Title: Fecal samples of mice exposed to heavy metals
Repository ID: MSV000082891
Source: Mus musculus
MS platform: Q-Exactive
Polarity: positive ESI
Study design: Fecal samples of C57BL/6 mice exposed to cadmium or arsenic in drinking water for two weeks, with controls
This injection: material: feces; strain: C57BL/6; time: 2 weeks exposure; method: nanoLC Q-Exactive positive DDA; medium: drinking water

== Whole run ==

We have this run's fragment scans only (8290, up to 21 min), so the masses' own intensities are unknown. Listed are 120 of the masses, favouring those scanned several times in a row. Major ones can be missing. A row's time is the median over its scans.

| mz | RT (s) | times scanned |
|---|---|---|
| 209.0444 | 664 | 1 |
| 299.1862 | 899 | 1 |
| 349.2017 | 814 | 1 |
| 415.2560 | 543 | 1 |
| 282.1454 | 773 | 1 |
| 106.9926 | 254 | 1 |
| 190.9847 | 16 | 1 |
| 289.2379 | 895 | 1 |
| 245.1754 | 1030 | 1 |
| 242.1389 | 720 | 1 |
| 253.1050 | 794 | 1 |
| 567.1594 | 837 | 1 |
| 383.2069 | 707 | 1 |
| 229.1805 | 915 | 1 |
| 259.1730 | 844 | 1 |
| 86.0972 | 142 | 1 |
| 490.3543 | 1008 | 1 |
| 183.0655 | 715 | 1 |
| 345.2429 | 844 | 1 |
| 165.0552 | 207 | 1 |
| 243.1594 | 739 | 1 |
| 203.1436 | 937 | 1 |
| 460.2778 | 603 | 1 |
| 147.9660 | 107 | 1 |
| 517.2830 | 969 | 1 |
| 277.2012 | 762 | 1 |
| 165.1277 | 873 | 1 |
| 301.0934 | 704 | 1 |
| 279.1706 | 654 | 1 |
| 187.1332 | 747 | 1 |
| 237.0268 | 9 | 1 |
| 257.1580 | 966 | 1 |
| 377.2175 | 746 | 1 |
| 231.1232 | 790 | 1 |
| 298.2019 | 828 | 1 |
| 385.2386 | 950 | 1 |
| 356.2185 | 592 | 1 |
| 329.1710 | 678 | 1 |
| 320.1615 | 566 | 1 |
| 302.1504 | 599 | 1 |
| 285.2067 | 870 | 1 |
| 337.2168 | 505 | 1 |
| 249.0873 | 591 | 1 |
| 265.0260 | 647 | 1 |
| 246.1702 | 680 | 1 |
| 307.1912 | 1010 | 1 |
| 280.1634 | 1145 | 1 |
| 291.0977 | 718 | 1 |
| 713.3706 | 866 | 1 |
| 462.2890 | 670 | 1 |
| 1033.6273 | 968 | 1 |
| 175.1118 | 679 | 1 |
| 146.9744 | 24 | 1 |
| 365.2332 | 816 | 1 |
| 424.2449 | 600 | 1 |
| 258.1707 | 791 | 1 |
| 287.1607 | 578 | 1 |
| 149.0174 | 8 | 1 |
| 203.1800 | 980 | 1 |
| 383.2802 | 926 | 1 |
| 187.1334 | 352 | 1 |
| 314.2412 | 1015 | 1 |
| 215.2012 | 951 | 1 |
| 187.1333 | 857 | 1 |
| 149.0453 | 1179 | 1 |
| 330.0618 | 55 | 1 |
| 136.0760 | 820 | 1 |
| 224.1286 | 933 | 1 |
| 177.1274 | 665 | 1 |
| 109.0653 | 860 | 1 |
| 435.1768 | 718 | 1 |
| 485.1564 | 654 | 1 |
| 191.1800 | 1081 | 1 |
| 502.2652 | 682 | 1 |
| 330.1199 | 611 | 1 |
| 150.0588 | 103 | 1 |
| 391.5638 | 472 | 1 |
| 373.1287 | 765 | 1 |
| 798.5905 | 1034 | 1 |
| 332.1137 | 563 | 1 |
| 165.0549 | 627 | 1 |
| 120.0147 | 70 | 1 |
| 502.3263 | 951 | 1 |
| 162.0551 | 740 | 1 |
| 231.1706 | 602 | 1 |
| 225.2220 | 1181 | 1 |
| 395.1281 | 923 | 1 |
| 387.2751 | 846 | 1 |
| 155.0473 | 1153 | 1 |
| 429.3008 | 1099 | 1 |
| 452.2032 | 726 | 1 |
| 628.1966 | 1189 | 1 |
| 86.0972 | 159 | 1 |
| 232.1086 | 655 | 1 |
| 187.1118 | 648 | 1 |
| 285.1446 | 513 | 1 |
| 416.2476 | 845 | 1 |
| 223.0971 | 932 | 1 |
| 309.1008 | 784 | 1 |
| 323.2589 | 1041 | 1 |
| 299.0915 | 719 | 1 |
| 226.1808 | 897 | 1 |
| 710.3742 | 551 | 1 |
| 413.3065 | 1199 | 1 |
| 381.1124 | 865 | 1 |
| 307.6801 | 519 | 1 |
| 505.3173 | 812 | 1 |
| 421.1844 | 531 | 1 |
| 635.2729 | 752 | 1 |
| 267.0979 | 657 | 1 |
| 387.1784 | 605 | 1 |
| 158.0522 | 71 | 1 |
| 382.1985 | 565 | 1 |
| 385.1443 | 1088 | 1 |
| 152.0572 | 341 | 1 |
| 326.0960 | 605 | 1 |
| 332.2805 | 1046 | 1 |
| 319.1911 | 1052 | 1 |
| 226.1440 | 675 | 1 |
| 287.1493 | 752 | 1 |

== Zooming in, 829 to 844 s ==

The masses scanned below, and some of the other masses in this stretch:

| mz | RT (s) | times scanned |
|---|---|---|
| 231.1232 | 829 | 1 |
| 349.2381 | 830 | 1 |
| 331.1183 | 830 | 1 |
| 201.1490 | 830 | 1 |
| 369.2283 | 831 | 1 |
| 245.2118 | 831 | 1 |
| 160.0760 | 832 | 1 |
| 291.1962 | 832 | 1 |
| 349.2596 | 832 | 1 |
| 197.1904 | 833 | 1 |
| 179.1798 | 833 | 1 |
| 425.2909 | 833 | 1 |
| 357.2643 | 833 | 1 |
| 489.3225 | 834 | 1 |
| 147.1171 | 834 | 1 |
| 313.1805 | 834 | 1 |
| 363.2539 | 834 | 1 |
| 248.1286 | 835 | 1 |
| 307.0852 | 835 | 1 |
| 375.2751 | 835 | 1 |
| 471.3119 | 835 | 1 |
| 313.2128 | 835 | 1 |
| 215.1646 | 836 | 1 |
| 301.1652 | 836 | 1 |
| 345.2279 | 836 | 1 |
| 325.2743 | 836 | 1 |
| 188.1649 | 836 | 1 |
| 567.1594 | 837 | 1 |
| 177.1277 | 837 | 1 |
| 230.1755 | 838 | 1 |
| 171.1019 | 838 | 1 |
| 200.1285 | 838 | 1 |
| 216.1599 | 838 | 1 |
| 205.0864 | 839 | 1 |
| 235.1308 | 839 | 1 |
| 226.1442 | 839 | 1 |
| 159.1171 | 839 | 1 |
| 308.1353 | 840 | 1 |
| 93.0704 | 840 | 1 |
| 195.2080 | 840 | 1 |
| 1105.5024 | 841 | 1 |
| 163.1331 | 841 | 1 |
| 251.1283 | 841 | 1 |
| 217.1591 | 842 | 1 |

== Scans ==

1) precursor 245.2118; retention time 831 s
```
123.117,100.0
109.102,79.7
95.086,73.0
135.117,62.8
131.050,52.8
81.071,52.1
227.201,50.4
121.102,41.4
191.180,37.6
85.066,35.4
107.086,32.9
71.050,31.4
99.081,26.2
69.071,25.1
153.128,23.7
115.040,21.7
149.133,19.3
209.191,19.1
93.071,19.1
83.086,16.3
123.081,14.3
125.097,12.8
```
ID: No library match. No formula scored well. Losses from the precursor: H2O to 227.201, 2 H2O to 209.191, 3 H2O to 191.180. Low-mass fragments fit 99.081 C6H11O+, 85.066 C5H9O+, 83.086 C6H11+, 71.050 C4H7O+, 69.071 C5H9+.

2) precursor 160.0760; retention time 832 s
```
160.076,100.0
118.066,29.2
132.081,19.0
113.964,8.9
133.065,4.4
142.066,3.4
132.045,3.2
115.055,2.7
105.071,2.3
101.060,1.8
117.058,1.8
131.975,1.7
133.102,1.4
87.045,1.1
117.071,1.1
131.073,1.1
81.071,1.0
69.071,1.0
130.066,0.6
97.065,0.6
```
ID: [M+H]+ of C10H9NO, probably Indole-3-acetaldehyde, O=CCc1c[nH]c2ccccc12. Likely class: Indoles and derivatives.
Possible structures for C10H9NO [M+H]+ (probability):
- Indole-3-acetaldehyde, O=CCc1c[nH]c2ccccc12: 75%
- none of these: 25%
Peaks:
- 105.071 = C8H9+ loss of C2HNO
- 115.055 = C9H7+ loss of CH3NO
- 118.066 = C8H8N+ loss of C2H2O
- 132.045 = C8H6NO+ loss of C2H4
- 132.081 = C9H10N+ loss of CO
- 133.065 = C9H9O+ loss of HCN
- 142.066 = C10H8N+ loss of H2O
- 160.076 = C10H10NO+ precursor

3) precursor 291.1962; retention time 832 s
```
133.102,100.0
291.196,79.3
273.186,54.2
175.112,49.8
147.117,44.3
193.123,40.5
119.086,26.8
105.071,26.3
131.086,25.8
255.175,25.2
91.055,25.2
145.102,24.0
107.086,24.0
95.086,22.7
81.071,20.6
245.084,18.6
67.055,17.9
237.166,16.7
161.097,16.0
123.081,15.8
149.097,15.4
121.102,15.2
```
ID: Composition C18H27O3+; not identified further.
Peaks:
- 67.055 = C5H7+
- 81.071 = C6H9+
- 91.055 = C7H7+
- 95.086 = C7H11+ loss of C11H16O3
- 105.071 = C8H9+ loss of C10H18O3
- 107.086 = C8H11+ loss of C10H16O3
- 119.086 = C9H11+ loss of C9H16O3
- 121.102 = C9H13+ loss of C9H14O3
- 123.081 = C8H11O+ loss of C10H16O2
- 131.086 = C10H11+ loss of C8H16O3
- 133.102 = C10H13+ loss of C8H14O3
- 145.102 = C11H13+ loss of C7H14O3
- 147.117 = C11H15+ loss of C7H12O3
- 149.097 = C10H13O+ loss of C8H14O2
- 161.097 = C11H13O+ loss of C7H14O2
- 175.112 = C12H15O+ loss of C6H12O2
- 193.123 = C12H17O2+ loss of C6H10O
- 237.166 = C18H21+ loss of 3 H2O
- 255.175 = C18H23O+ loss of 2 H2O
- 273.186 = C18H25O2+ loss of H2O
- 291.196 = C18H27O3+ precursor

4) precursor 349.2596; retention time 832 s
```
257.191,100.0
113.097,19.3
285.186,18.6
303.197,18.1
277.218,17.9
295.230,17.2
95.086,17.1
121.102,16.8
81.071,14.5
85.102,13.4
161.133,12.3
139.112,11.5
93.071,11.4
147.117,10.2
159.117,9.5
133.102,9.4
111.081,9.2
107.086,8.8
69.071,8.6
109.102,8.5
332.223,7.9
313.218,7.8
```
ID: Best ion formula, uncertain: C18H37O6+. Another ion of the same compound would help confirm this.

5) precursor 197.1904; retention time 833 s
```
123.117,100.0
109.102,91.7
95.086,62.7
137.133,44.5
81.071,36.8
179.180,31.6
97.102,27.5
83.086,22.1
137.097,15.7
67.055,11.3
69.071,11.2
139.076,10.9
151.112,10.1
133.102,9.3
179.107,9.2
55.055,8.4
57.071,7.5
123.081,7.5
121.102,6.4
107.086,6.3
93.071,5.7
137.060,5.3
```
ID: Composition C13H25O+; not identified further.
Peaks:
- 55.055 = C4H7+ loss of C9H18O
- 57.071 = C4H9+ loss of C9H16O
- 67.055 = C5H7+ loss of C8H18O
- 69.071 = C5H9+ loss of C8H16O
- 81.071 = C6H9+ loss of C7H16O
- 83.086 = C6H11+ loss of C7H14O
- 93.071 = C7H9+
- 95.086 = C7H11+ loss of C6H14O
- 97.102 = C7H13+ loss of C6H12O
- 107.086 = C8H11+
- 109.102 = C8H13+ loss of C5H12O
- 123.117 = C9H15+ loss of C4H10O
- 137.133 = C10H17+ loss of C3H8O
- 179.180 = C13H23+ loss of H2O

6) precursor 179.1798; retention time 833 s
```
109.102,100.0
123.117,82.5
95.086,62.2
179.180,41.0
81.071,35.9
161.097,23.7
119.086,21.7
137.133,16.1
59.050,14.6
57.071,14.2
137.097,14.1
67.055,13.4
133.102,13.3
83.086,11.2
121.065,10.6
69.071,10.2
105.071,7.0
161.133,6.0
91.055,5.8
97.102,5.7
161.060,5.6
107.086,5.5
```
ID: Composition C13H23+; not identified further.
Peaks:
- 57.071 = C4H9+ loss of C9H14
- 67.055 = C5H7+ loss of C8H16
- 69.071 = C5H9+ loss of C8H14
- 81.071 = C6H9+ loss of C7H14
- 83.086 = C6H11+ loss of C7H12
- 95.086 = C7H11+ loss of C6H12
- 97.102 = C7H13+ loss of C6H10
- 107.086 = C8H11+ loss of C5H12
- 109.102 = C8H13+ loss of C5H10
- 123.117 = C9H15+ loss of C4H8
- 137.133 = C10H17+ loss of C3H6
- 179.180 = C13H23+ precursor

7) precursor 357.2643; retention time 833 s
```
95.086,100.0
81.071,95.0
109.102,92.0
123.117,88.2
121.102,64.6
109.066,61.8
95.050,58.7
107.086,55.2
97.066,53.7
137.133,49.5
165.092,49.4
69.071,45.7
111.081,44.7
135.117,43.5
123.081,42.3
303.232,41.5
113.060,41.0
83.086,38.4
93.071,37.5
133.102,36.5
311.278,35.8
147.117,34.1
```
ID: Composition C20H37O5+; not identified further.
Peaks:
- 69.071 = C5H9+
- 81.071 = C6H9+
- 83.086 = C6H11+
- 93.071 = C7H9+
- 95.050 = C6H7O+
- 95.086 = C7H11+
- 97.066 = C6H9O+
- 107.086 = C8H11+
- 109.066 = C7H9O+
- 109.102 = C8H13+
- 111.081 = C7H11O+
- 113.060 = C6H9O2+
- 121.102 = C9H13+
- 123.081 = C8H11O+
- 123.117 = C9H15+
- 133.102 = C10H13+
- 135.117 = C10H15+
- 137.133 = C10H17+
- 147.117 = C11H15+
- 165.092 = C10H13O2+
- 303.232 = C20H31O2+ loss of 3 H2O

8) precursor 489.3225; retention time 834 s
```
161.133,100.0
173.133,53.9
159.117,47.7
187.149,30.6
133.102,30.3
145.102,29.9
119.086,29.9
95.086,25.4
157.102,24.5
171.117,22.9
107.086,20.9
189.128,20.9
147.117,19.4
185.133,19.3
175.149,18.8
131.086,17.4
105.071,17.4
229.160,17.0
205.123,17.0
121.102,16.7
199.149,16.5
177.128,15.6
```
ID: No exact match. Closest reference: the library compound, CC1CCC2(C(=O)O)CCC3(C)C(=CCC4C5(C)C(O)C(O)C(O)C(C)(C)C5CCC43C)C2C1(C)O ([M+H]+ 505.3524), shifted by -16.0313 (-CH4). Ion C29H45O6+, neutral C29H44O6. The link is tentative.
Peaks:
- 95.086 = C7H11+
- 105.071 = C8H9+
- 107.086 = C8H11+
- 119.086 = C9H11+
- 121.102 = C9H13+
- 131.086 = C10H11+
- 133.102 = C10H13+
- 145.102 = C11H13+
- 147.117 = C11H15+
- 157.102 = C12H13+
- 159.117 = C12H15+
- 161.133 = C12H17+
- 171.117 = C13H15+
- 173.133 = C13H17+
- 175.149 = C13H19+
- 185.133 = C14H17+
- 187.149 = C14H19+
- 189.128 = C13H17O+
- 199.149 = C15H19+
- 229.160 = C16H21O+

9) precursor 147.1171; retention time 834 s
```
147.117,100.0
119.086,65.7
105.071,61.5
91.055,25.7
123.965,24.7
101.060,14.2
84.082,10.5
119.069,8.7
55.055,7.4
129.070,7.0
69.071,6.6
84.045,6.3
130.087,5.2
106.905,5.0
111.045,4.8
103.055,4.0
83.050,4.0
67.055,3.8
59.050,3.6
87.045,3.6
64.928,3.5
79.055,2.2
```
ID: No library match. No formula scored well. Losses from the precursor: C2H4 to 119.086, C3H6 to 105.071, C4H8 to 91.055, C6H6 to 69.071. Low-mass fragments fit 119.086 C9H11+, 105.071 C8H9+, 103.055 C8H7+, 91.055 C7H7+, 69.071 C5H9+, 67.055 C5H7+, 55.055 C4H7+. Commonly read as 91.055 (benzyl or tropylium), though other structures fit.

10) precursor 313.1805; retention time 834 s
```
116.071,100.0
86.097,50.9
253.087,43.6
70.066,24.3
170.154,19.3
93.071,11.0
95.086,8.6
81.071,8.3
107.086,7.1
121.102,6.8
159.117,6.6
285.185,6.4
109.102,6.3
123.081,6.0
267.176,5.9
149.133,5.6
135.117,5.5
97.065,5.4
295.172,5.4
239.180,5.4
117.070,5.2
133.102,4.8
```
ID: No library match. No formula scored well. Low-mass fragments fit 159.117 C12H15+, 149.133 C11H17+, 135.117 C10H15+, 121.102 C9H13+, 117.070 C9H9+, 109.102 C8H13+, 107.086 C8H11+, 97.065 C6H9O+, 95.086 C7H11+, 93.071 C7H9+, 86.097 C5H12N+, 81.071 C6H9+, 70.066 C4H8N+. Commonly read as 86.097 (leucine or isoleucine immonium), 70.066 (proline immonium), though other structures fit.

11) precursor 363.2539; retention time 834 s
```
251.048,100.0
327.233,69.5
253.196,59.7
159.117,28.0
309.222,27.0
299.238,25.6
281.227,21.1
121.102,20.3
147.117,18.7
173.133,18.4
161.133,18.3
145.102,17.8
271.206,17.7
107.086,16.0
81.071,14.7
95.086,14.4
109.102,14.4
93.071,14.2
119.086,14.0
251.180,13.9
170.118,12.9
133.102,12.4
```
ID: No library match. No formula scored well. Losses from the precursor: 2 H2O to 327.233, 3 H2O to 309.222, CH2O2 + H2O to 299.238. Low-mass fragments fit 173.133 C13H17+, 161.133 C12H17+, 159.117 C12H15+, 147.117 C11H15+, 145.102 C11H13+, 133.102 C10H13+, 121.102 C9H13+, 119.086 C9H11+, 109.102 C8H13+, 107.086 C8H11+, 95.086 C7H11+, 93.071 C7H9+, 81.071 C6H9+.

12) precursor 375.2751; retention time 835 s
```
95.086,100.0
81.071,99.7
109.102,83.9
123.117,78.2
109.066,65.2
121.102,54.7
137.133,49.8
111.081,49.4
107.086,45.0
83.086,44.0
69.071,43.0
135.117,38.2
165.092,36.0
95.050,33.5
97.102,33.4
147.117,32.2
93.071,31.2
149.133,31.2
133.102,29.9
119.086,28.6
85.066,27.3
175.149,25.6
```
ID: Likely formula C20H38O6 ([M+H]+, ion C20H39O6+).
Peaks:
- 69.071 = C5H9+
- 81.071 = C6H9+
- 83.086 = C6H11+
- 85.066 = C5H9O+
- 93.071 = C7H9+
- 95.050 = C6H7O+
- 95.086 = C7H11+
- 97.102 = C7H13+
- 107.086 = C8H11+
- 109.066 = C7H9O+
- 109.102 = C8H13+
- 111.081 = C7H11O+
- 119.086 = C9H11+
- 121.102 = C9H13+
- 123.117 = C9H15+
- 133.102 = C10H13+
- 135.117 = C10H15+
- 137.133 = C10H17+
- 147.117 = C11H15+
- 149.133 = C11H17+
- 165.092 = C10H13O2+
- 175.149 = C13H19+

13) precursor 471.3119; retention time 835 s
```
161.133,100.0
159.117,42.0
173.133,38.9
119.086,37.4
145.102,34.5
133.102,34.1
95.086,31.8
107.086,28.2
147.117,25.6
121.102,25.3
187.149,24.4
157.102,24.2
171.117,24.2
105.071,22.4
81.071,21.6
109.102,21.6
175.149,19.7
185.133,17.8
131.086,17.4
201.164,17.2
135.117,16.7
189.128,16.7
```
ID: Composition C29H43O5+; not identified further.
Peaks:
- 81.071 = C6H9+
- 95.086 = C7H11+
- 105.071 = C8H9+
- 107.086 = C8H11+
- 109.102 = C8H13+
- 119.086 = C9H11+
- 121.102 = C9H13+
- 131.086 = C10H11+
- 133.102 = C10H13+
- 135.117 = C10H15+
- 145.102 = C11H13+
- 147.117 = C11H15+
- 157.102 = C12H13+
- 159.117 = C12H15+
- 161.133 = C12H17+
- 171.117 = C13H15+
- 173.133 = C13H17+
- 175.149 = C13H19+
- 185.133 = C14H17+
- 187.149 = C14H19+
- 189.128 = C13H17O+
- 201.164 = C15H21+

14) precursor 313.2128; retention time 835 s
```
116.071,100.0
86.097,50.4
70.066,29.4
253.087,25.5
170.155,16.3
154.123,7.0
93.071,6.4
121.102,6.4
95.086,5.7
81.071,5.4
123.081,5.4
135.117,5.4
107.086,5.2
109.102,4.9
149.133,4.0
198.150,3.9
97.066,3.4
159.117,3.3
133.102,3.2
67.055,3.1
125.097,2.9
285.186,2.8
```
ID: Likely formula C16H28N2O4 ([M+H]+, ion C16H29N2O4+). Likely class: Carboxylic acids and derivatives.
Peaks:
- 70.066 = C4H8N+
- 81.071 = C6H9+
- 86.097 = C5H12N+
- 93.071 = C7H9+
- 95.086 = C7H11+
- 107.086 = C8H11+
- 109.102 = C8H13+
- 116.071 = C5H10NO2+ loss of C11H19NO2
- 121.102 = C9H13+ loss of C7H16N2O4
- 123.081 = C8H11O+ loss of C8H18N2O3
- 135.117 = C10H15+ loss of C6H14N2O4
- 149.133 = C11H17+ loss of C5H12N2O4
- 154.123 = C9H16NO+ loss of C7H13NO3
- 170.155 = C10H20NO+ loss of C6H9NO3

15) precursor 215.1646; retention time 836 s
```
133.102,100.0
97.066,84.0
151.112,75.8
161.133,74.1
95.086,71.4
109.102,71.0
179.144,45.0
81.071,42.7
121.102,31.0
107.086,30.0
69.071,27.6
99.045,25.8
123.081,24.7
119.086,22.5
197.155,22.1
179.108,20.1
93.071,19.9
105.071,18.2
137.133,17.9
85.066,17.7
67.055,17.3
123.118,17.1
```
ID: Likely formula C12H22O3 ([M+H]+, ion C12H23O3+).
Peaks:
- 67.055 = C5H7+ loss of C7H16O3
- 69.071 = C5H9+ loss of C7H14O3
- 81.071 = C6H9+ loss of C6H14O3
- 85.066 = C5H9O+ loss of C7H14O2
- 93.071 = C7H9+
- 95.086 = C7H11+ loss of C5H12O3
- 97.066 = C6H9O+ loss of C6H14O2
- 99.045 = C5H7O2+ loss of C7H16O
- 105.071 = C8H9+
- 107.086 = C8H11+
- 109.102 = C8H13+ loss of C4H10O3
- 119.086 = C9H11+
- 121.102 = C9H13+
- 123.118 = C9H15+ loss of C3H8O3
- 133.102 = C10H13+
- 137.133 = C10H17+ loss of C2H6O3
- 151.112 = C10H15O+
- 161.133 = C12H17+ loss of 3 H2O
- 179.144 = C12H19O+ loss of 2 H2O
- 197.155 = C12H21O2+ loss of H2O

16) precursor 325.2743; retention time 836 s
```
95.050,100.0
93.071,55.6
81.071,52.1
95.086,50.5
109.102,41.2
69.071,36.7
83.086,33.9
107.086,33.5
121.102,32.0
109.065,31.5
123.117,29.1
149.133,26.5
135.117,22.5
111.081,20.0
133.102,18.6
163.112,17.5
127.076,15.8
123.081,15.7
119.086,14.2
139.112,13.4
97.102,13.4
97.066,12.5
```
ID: Level 3: related to the [M+H]+ ion of Chaulmoogric Acid, O=C(O)CCCCCCCCCCCCC1C=CCC1, with +C2H4O (+44.0262 Da). Ion C20H37O3+, neutral C20H36O3. The link is tentative.
Peaks:
- 69.071 = C5H9+
- 81.071 = C6H9+
- 83.086 = C6H11+
- 93.071 = C7H9+
- 95.050 = C6H7O+
- 95.086 = C7H11+
- 97.066 = C6H9O+
- 97.102 = C7H13+
- 107.086 = C8H11+
- 109.065 = C7H9O+
- 109.102 = C8H13+
- 111.081 = C7H11O+
- 119.086 = C9H11+
- 121.102 = C9H13+
- 123.081 = C8H11O+
- 123.117 = C9H15+
- 127.076 = C7H11O2+ loss of C13H26O
- 133.102 = C10H13+
- 135.117 = C10H15+ loss of C10H22O3
- 139.112 = C9H15O+ loss of C11H22O2
- 149.133 = C11H17+ loss of C9H20O3
- 163.112 = C11H15O+

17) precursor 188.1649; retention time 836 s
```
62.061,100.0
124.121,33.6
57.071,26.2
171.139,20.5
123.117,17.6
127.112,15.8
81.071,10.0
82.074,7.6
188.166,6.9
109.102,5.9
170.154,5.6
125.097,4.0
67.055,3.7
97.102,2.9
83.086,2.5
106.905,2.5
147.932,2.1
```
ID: Likely formula C10H21NO2 ([M+H]+, ion C10H22NO2+).
Possible structures for C10H21NO2 [M+H]+ (probability):
- NAE 8:0, CCCCCCCC(=O)NCCO: 49%
- none of these: 51%
Peaks:
- 57.071 = C4H9+ loss of C6H13NO2
- 62.061 = C2H8NO+ loss of C8H14O
- 81.071 = C6H9+
- 109.102 = C8H13+
- 123.117 = C9H15+
- 125.097 = C8H13O+
- 127.112 = C8H15O+ loss of C2H7NO
- 170.154 = C10H20NO+ loss of H2O
- 171.139 = C10H19O2+ loss of NH3
- 188.166 = C10H22NO2+ precursor

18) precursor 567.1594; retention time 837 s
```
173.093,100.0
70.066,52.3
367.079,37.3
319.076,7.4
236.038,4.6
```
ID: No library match. No formula scored well. Low-mass fragments fit 173.093 C7H13N2O3+, 70.066 C4H8N+. Commonly read as 70.066 (proline immonium), though other structures fit.

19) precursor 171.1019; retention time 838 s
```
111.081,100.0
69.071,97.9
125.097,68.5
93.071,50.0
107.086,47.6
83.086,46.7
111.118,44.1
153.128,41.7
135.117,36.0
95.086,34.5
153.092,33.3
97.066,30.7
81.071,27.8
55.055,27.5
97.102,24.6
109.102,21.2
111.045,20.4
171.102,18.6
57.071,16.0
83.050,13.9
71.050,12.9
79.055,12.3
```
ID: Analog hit: FA 13:1;O2 | [M+H-H2O]+ | delta -56.0626 | -C4H8. That gives C9H15O3+. The formula is firmer than the structure.
Peaks:
- 55.055 = C4H7+ loss of C5H8O3
- 57.071 = C4H9+ loss of C5H6O3
- 69.071 = C5H9+ loss of C4H6O3
- 71.050 = C4H7O+ loss of C5H8O2
- 79.055 = C6H7+ loss of C3H8O3
- 81.071 = C6H9+ loss of C3H6O3
- 83.050 = C5H7O+ loss of C4H8O2
- 83.086 = C6H11+ loss of C3H4O3
- 93.071 = C7H9+ loss of C2H6O3
- 95.086 = C7H11+ loss of C2H4O3
- 97.066 = C6H9O+ loss of C3H6O2
- 97.102 = C7H13+ loss of C2H2O3
- 107.086 = C8H11+ loss of CH2O2 + H2O
- 109.102 = C8H13+ loss of CH2O3
- 111.081 = C7H11O+ loss of C2H4O2
- 125.097 = C8H13O+ loss of CH2O2
- 171.102 = C9H15O3+ precursor

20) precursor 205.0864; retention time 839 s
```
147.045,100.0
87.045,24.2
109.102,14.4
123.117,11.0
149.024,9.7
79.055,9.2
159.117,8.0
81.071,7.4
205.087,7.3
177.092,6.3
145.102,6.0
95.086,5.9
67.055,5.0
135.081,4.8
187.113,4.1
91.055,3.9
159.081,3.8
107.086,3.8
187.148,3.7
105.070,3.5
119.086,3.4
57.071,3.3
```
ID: Composition C12H13O3+; not identified further.
Peaks:
- 67.055 = C5H7+ loss of C7H6O3
- 79.055 = C6H7+ loss of C6H6O3
- 81.071 = C6H9+ loss of C6H4O3
- 87.045 = C4H7O2+ loss of C8H6O
- 135.081 = C9H11O+ loss of C3H2O2
- 147.045 = C9H7O2+ loss of C3H6O
- 149.024 = C8H5O3+ loss of C4H8
- 177.092 = C11H13O2+ loss of CO
- 205.087 = C12H13O3+ precursor

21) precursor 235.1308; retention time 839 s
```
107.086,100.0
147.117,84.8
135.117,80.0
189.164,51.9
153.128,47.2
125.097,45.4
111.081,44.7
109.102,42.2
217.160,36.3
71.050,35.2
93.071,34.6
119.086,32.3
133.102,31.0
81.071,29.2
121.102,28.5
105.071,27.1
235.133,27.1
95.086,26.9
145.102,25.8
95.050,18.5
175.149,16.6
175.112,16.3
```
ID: Best ion formula, uncertain: C12H20NaO3+. The call may need more than this one scan.
Peaks:
- 71.050 = C4H7O+ loss of C8H13NaO2
- 81.071 = C6H9+ loss of C6H11NaO3
- 93.071 = C7H9+ loss of C5H11NaO3
- 95.050 = C6H7O+ loss of C6H13NaO2
- 95.086 = C7H11+ loss of C5H9NaO3
- 105.071 = C8H9+
- 107.086 = C8H11+ loss of C4H9NaO3
- 109.102 = C8H13+ loss of C4H7NaO3
- 111.081 = C7H11O+ loss of C5H9NaO2
- 119.086 = C9H11+
- 121.102 = C9H13+ loss of C3H7NaO3
- 125.097 = C8H13O+ loss of C4H7NaO2
- 133.102 = C10H13+
- 135.117 = C10H15+ loss of C2H5NaO3
- 145.102 = C11H13+
- 147.117 = C11H15+
- 153.128 = C10H17O+ loss of C2H3NaO2
- 175.112 = C12H15O+
- 235.133 = C12H20NaO3+ precursor

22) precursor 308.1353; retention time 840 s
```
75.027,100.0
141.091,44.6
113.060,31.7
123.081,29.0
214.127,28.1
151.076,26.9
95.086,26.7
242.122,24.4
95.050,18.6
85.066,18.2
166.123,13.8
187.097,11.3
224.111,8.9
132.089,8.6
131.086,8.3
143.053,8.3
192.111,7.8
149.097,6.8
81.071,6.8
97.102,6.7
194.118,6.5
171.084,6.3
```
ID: Best ion formula, uncertain: C13H26NO3S2+.
Peaks:
- 75.027 = C3H7S+
- 81.071 = C6H9+
- 85.066 = C5H9O+
- 95.050 = C6H7O+
- 95.086 = C7H11+
- 97.102 = C7H13+
- 113.060 = C6H9O2+ loss of C7H17NOS2
- 123.081 = C8H11O+
- 131.086 = C10H11+
- 141.091 = C8H13O2+ loss of C5H13NOS2
- 143.053 = C7H11OS+ loss of C6H15NO2S
- 149.097 = C10H13O+
- 151.076 = C9H11O2+
- 166.123 = C10H16NO+
- 171.084 = C9H15OS+ loss of C4H11NO2S
- 194.118 = C11H16NO2+
- 214.127 = C11H20NOS+ loss of C2H6O2S
- 224.111 = C12H18NOS+
- 242.122 = C12H20NO2S+

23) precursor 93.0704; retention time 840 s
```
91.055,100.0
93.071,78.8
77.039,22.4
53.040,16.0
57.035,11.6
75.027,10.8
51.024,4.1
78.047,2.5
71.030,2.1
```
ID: Composition C7H9+; not identified further. May be an in-source fragment.

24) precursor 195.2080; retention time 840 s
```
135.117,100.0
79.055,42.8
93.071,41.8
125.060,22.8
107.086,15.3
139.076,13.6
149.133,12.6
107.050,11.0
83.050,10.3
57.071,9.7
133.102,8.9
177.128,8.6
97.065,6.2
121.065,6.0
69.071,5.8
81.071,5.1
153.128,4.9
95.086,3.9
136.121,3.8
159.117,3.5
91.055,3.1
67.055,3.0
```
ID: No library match. No formula scored well.

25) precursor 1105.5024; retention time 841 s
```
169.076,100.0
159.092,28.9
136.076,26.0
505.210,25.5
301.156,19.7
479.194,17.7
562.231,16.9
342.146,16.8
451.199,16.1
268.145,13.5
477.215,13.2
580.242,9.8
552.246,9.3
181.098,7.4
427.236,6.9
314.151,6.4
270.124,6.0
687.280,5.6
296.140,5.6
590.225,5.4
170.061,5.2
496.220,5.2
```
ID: Formula C56H68N10O14 ([M+H]+), rings plus double bonds: 28. No structure assigned.
Peaks:
- 136.076 = C8H10NO+
- 159.092 = C10H11N2+
- 169.076 = C11H9N2+
- 170.061 = C11H8NO+
- 181.098 = C9H13N2O2+
- 268.145 = C16H18N3O+
- 301.156 = C17H21N2O3+
- 314.151 = C17H20N3O3+

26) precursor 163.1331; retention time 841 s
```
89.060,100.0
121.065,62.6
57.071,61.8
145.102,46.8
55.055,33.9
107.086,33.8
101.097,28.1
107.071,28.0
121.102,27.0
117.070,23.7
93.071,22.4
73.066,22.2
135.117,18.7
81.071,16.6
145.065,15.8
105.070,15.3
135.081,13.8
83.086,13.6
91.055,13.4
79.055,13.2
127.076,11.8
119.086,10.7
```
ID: Likely formula C8H18O3 ([M+H]+, ion C8H19O3+).
Possible structures for C8H18O3 [M+H]+ (probability):
- CC(O)CCOCCC(C)O: 13%
- 1-methoxy-3-[(2-methylpropan-2-yl)oxy]propan-2-ol, COCC(O)COC(C)(C)C: 4%
- none of these: 83%
Peaks:
- 55.055 = C4H7+
- 57.071 = C4H9+ loss of C4H10O3
- 73.066 = C4H9O+ loss of C4H10O2
- 79.055 = C6H7+
- 81.071 = C6H9+
- 83.086 = C6H11+
- 89.060 = C4H9O2+ loss of C4H10O
- 93.071 = C7H9+
- 101.097 = C6H13O+ loss of C2H6O2
- 107.071 = C4H11O3+ loss of C4H8

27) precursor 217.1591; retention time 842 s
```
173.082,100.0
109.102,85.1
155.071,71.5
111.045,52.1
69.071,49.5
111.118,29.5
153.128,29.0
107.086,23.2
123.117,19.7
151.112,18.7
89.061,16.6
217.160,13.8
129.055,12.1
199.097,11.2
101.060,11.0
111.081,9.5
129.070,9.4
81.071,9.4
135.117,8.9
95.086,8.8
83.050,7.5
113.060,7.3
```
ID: Best ion formula, uncertain: C15H21O+.

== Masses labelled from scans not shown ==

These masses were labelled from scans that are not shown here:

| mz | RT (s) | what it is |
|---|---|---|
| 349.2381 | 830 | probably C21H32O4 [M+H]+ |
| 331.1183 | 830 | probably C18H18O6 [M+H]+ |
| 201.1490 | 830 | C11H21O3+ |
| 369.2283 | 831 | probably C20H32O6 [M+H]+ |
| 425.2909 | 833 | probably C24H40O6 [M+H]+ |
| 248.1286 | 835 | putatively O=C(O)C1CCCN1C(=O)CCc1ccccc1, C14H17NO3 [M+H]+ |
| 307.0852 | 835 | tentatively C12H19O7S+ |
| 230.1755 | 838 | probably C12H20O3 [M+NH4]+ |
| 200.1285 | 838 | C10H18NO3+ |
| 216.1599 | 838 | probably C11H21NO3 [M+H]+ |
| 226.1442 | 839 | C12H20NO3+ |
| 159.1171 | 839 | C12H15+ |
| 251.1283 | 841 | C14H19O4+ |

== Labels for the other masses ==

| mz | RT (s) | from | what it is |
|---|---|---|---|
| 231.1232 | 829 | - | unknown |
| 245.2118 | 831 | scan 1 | unknown |
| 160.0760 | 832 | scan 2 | likely Indole-3-acetaldehyde, C10H9NO [M+H]+ |
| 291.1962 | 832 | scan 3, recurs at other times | C18H27O3+ (perhaps background, or a peak's tail) |
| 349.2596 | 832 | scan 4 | tentatively C18H37O6+ |
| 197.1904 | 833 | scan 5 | C13H25O+ |
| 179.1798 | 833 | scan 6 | C13H23+ |
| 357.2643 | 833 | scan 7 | C20H37O5+ |
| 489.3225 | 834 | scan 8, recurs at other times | probably C29H44O6 [M+H]+ (perhaps background, or a peak's tail) |
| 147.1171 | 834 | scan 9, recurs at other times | unknown (perhaps background, or a peak's tail) |
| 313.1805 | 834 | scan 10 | unknown |
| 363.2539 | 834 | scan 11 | unknown |
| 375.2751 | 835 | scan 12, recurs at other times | probably C20H38O6 [M+H]+ (perhaps background, or a peak's tail) |
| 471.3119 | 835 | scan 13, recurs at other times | C29H43O5+ (perhaps background, or a peak's tail) |
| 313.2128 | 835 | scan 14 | probably C16H28N2O4 [M+H]+ |
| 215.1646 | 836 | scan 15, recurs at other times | probably C12H22O3 [M+H]+ (perhaps background, or a peak's tail) |
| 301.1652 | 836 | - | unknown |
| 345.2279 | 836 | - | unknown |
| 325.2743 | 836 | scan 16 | probably C20H36O3 [M+H]+ |
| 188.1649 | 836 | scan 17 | probably C10H21NO2 [M+H]+ |
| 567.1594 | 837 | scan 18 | unknown |
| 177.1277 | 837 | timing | probably [M+H-2H2O]+ of the molecule that gives 230.1755 (C12H20O3) |
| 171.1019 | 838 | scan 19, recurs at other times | C9H15O3+ (perhaps background, or a peak's tail) |
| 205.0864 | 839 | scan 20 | C12H13O3+ |
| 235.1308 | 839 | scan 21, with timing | probably [M+Na]+ of the molecule that gives 230.1755 (C12H20O3) |
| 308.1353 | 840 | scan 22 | tentatively C13H26NO3S2+ |
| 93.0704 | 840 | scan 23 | probably C7H9+ |
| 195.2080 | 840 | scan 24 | unknown |
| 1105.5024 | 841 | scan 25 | probably C56H68N10O14 [M+H]+ |
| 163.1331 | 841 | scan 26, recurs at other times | probably C8H18O3 [M+H]+ (perhaps background, or a peak's tail) |
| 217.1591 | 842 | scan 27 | tentatively C15H21O+ |

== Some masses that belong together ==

- At 838 s, 3 masses probably come from one molecule, C12H20O3: 230.1755 [M+NH4]+, 235.1308 [M+Na]+ and 177.1277 [M+H-2H2O]+.